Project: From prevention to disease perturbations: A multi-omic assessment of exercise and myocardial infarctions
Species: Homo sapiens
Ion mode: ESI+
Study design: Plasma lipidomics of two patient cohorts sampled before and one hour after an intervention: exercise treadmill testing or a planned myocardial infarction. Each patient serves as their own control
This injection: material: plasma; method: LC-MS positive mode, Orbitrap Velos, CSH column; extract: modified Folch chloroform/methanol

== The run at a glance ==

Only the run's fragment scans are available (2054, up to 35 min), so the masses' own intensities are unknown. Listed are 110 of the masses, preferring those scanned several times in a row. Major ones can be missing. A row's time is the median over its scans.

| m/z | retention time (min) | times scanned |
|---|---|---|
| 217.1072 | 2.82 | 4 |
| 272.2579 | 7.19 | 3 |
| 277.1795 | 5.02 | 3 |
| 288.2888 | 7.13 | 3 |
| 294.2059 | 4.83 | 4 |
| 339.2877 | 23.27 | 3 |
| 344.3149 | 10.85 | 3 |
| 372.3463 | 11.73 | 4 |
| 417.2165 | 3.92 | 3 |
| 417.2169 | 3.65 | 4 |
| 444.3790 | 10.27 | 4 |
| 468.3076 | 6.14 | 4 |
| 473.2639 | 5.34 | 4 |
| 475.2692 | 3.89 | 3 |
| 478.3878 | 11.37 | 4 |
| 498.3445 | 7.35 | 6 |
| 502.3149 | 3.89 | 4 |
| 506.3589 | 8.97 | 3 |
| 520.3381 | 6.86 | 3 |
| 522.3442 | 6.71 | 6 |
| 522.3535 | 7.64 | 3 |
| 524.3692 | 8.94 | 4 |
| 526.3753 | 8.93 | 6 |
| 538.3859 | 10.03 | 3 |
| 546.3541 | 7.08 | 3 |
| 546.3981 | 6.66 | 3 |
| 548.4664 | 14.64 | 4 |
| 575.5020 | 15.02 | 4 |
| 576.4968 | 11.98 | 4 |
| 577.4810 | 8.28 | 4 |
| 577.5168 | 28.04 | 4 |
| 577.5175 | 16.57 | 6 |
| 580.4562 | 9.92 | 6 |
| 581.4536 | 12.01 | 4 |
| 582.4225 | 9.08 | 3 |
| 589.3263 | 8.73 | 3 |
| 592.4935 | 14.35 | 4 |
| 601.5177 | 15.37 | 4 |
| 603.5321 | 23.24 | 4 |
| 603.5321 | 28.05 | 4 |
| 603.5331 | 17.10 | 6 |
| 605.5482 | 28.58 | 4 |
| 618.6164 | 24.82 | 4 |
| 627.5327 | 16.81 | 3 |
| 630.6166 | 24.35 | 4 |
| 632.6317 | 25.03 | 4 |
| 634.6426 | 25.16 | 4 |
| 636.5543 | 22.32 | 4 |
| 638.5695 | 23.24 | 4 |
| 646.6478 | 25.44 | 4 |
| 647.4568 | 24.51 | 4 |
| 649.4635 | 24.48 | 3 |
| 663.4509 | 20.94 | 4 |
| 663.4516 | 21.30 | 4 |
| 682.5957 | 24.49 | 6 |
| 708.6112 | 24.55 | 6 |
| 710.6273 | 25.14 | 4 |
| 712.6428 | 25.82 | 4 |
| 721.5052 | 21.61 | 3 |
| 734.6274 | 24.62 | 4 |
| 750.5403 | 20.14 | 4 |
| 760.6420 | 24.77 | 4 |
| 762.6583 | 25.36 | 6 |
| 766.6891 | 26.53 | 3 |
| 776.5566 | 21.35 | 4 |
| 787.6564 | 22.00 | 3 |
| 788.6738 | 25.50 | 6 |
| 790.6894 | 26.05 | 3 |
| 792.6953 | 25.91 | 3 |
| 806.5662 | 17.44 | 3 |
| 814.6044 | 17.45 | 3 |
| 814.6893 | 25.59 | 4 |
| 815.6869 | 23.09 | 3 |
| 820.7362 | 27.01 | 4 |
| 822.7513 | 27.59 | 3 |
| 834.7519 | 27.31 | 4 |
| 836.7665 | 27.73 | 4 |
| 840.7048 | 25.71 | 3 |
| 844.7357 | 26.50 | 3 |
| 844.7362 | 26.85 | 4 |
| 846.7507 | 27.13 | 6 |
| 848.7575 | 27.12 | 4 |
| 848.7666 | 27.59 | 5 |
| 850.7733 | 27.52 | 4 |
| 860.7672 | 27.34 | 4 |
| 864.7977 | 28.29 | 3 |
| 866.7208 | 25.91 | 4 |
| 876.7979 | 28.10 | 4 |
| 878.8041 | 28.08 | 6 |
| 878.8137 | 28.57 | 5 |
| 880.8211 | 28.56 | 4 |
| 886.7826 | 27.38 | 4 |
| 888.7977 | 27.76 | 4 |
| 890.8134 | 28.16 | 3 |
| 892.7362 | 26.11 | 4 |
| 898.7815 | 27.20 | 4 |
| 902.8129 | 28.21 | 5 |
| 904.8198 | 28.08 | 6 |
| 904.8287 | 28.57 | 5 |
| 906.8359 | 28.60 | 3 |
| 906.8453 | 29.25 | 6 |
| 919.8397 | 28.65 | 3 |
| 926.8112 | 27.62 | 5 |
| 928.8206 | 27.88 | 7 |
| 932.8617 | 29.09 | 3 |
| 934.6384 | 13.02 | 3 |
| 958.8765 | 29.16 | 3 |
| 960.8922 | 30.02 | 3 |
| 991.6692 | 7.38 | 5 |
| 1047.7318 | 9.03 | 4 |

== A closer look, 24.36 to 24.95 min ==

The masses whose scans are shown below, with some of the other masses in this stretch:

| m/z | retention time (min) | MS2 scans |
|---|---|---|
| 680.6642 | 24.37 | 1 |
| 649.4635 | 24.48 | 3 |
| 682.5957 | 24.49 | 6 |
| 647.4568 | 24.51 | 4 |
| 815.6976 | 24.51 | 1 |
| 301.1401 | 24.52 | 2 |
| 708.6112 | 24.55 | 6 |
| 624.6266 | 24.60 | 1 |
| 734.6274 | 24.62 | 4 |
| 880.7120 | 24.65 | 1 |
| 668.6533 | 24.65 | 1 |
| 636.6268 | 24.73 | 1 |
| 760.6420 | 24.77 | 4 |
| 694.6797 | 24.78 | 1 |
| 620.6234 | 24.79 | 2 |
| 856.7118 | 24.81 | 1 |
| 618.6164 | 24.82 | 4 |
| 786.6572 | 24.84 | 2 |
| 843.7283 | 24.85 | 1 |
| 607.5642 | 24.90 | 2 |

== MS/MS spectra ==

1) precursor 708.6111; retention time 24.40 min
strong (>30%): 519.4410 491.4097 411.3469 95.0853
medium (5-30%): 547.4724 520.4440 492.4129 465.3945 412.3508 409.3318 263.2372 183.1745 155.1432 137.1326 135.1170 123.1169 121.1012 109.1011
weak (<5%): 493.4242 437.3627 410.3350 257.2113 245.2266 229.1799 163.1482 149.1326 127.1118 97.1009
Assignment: Fragments: 491.4097 C31H55O4+, 411.3469 C25H47O4+. Level 3: TG 40:2 | C43H78O6 | [M+NH4]+.

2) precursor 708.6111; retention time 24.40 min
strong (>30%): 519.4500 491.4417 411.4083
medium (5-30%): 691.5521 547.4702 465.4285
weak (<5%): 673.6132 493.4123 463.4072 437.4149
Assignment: The ion is C43H82NO6+. Confidence 0.98. Likely class: Glycerolipids. This scan alone may not settle the call.

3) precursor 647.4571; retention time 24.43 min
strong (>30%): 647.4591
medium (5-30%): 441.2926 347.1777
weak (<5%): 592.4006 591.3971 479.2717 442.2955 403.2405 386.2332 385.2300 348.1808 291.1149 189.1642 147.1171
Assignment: Mass differences fit C4H8 to 591.3971. [M+H]+ of C42H63O3P; best candidate, uncertain: Irgafos 168, CC(C)(C)c1ccc(OP(Oc2ccc(C(C)(C)C)cc2C(C)(C)C)Oc2ccc(C(C)(C)C)cc2C(C)(C)C)c(C(C)(C)C)c1. Confidence 0.60.
Possible structures for C42H63O3P [M+H]+ (probability): 60% Irgafos 168, CC(C)(C)c1ccc(OP(Oc2ccc(C(C)(C)C)cc2C(C)(C)C)Oc2ccc(C(C)(C)C)cc2C(C)(C)C)c(C(C)(C)C)c1; 7% tris(3,5-ditert-butylphenyl) phosphite, CC(C)(C)c1cc(OP(Oc2cc(C(C)(C)C)cc(C(C)(C)C)c2)Oc2cc(C(C)(C)C)cc(C(C)(C)C)c2)cc(C(C)(C)C)c1; 33% something else

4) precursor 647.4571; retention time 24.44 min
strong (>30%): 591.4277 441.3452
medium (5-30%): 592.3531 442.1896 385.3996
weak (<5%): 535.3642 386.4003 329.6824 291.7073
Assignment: The ion is C42H64O3P+. This scan alone may not settle the call.

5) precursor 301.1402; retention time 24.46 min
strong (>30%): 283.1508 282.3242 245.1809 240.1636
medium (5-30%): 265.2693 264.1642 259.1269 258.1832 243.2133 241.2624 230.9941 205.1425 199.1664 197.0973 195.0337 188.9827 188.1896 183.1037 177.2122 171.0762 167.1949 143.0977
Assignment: Tentative composition C16H22NaO4+. This scan alone may not settle the call.

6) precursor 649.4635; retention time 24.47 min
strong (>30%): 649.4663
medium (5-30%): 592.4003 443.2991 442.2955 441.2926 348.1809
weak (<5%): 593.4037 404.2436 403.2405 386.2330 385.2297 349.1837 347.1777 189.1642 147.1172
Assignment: Tentative composition C42H64O3P+. The selected precursor is its M+2 isotope peak.

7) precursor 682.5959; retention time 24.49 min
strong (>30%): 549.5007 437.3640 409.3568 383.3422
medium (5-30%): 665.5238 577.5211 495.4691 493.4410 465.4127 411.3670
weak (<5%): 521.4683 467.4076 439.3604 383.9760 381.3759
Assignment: Tentative composition C41H80NO6+.

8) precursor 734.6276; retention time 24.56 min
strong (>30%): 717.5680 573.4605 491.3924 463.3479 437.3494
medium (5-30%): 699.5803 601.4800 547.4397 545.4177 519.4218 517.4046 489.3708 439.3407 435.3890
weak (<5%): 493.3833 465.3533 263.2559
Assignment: The ion is C45H84NO6+. This scan alone may not settle the call. Much of the strong signal is not assigned to this ion.

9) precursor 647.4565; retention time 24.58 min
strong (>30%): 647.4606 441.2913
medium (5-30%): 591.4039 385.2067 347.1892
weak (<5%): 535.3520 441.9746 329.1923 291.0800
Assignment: [M+H]+ of C42H63O3P; best candidate, uncertain: Irgafos 168, CC(C)(C)c1ccc(OP(Oc2ccc(C(C)(C)C)cc2C(C)(C)C)Oc2ccc(C(C)(C)C)cc2C(C)(C)C)c(C(C)(C)C)c1. Confidence 0.65. Likely class: Benzene and substituted derivatives. This scan alone may not settle the call.
Possible structures for C42H63O3P [M+H]+ (probability): 65% Irgafos 168, CC(C)(C)c1ccc(OP(Oc2ccc(C(C)(C)C)cc2C(C)(C)C)Oc2ccc(C(C)(C)C)cc2C(C)(C)C)c(C(C)(C)C)c1; 3% tris(2,4-dibutylphenyl) phosphite, CCCCc1ccc(OP(Oc2ccc(CCCC)cc2CCCC)Oc2ccc(CCCC)cc2CCCC)c(CCCC)c1; 32% something else

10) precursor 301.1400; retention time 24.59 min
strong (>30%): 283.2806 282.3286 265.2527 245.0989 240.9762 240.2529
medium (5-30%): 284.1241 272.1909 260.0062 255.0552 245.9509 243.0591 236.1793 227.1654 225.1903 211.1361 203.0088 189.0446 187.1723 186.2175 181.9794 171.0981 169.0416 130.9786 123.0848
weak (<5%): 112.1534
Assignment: Tentative composition C16H22NaO4+. This scan alone may not settle the call.

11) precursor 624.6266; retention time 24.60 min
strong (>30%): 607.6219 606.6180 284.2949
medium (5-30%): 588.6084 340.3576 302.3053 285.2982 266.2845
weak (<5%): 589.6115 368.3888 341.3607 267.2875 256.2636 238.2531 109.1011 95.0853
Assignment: Cer 40:0;O2, C40H81NO3, [M+H]+ (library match).

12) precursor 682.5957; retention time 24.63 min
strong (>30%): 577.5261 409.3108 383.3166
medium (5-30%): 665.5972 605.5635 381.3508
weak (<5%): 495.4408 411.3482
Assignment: Tentative composition C41H80NO6+.

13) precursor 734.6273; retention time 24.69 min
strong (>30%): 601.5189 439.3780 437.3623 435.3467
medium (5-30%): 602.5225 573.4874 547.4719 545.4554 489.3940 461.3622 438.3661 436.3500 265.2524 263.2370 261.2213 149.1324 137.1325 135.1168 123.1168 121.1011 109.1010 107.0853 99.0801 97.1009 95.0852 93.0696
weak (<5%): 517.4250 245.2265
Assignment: Assigned product ions: 437.3623 C27H49O4+, 435.3467 C27H47O4+. Lipid: TG 42:3 (C45H80O6, [M+NH4]+).

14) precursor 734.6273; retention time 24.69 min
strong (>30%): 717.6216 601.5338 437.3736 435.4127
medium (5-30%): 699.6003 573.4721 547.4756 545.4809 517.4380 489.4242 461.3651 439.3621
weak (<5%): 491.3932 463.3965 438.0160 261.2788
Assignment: The ion is C45H84NO6+. This scan alone may not settle the call.

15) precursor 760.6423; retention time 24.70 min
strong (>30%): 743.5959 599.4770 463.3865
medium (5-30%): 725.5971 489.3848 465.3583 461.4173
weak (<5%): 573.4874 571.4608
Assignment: The ion is C47H86NO6+. This scan alone may not settle the call. Much of the strong signal is not assigned to this ion.

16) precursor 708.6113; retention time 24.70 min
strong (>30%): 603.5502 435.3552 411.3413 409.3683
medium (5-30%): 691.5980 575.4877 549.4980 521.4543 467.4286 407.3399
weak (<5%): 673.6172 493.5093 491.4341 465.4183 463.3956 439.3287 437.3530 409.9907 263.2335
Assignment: Tentative composition C43H82NO6+. This scan alone may not settle the call.

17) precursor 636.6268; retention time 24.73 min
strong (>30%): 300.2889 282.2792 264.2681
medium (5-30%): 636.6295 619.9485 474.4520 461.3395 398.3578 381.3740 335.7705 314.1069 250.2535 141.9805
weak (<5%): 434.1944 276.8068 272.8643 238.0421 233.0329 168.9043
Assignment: ceramide; Cer 18:1;O2/23:0; C41H81NO3; [M+H]+.

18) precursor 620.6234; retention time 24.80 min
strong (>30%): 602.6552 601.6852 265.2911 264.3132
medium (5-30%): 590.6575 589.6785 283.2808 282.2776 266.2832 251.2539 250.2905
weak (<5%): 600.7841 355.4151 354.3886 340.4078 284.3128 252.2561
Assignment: Tentative composition C41H80NO2+. The selected precursor is its M+2 isotope peak.

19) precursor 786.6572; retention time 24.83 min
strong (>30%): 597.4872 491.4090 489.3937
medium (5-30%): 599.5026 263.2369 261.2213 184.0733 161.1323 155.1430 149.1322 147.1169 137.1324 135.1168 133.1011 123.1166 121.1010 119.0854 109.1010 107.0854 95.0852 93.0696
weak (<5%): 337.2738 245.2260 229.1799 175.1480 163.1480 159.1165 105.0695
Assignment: Peaks explained: 597.4872 C39H65O4+, 491.4090 C31H55O4+, 489.3937 C31H53O4+. Lipid: TG 46:5 (C49H84O6, [M+NH4]+).

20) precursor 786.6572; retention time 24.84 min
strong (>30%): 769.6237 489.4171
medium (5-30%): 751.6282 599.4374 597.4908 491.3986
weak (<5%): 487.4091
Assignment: Tentative composition C49H88NO6+.

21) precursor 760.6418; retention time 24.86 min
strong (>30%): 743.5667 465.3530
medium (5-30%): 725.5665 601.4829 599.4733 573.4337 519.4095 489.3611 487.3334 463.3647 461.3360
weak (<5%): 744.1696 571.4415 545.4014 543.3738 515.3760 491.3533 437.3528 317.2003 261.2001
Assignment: The ion is C47H86NO6+. This scan alone may not settle the call. Much of the strong signal is not assigned to this ion.

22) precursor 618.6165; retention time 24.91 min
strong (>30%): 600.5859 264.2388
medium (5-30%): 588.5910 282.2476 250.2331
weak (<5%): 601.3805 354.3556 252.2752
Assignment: The ion is C41H80NO2+. This scan alone may not settle the call.

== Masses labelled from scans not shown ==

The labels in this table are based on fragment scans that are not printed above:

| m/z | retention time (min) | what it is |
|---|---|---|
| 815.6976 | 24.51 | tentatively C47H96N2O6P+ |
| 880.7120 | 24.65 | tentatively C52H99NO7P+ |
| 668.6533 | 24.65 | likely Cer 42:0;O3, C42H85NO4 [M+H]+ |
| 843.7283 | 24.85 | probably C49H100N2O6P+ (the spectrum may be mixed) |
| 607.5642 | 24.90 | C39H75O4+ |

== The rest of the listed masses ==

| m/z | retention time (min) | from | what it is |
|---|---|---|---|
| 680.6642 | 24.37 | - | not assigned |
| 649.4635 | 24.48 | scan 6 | perhaps an isotope peak of C42H64O3P+ |
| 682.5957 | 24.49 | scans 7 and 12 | tentatively C41H80NO6+ |
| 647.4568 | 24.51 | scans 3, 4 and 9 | tentatively Irgafos 168, C42H63O3P [M+H]+, usually a lab contaminant |
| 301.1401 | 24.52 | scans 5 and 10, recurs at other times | tentatively C16H22NaO4+ (perhaps background, or a peak's tail) |
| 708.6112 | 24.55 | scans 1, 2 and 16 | TG 40:2, C43H78O6 [M+NH4]+ |
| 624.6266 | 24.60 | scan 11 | putatively Cer 40:0;O2, C40H81NO3 [M+H]+ |
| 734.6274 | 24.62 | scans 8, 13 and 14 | TG 42:3, C45H80O6 [M+NH4]+ |
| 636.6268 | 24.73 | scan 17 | Cer 18:1;O2/23:0, C41H81NO3 [M+H]+ |
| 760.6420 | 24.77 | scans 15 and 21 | probably C47H86NO6+ (the spectrum may be mixed) |
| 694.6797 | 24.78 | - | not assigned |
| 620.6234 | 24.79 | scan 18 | perhaps an isotope peak of C41H80NO2+ |
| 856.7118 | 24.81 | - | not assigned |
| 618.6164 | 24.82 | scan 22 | probably C41H80NO2+ |
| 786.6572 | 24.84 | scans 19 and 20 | TG 46:5, C49H84O6 [M+NH4]+ |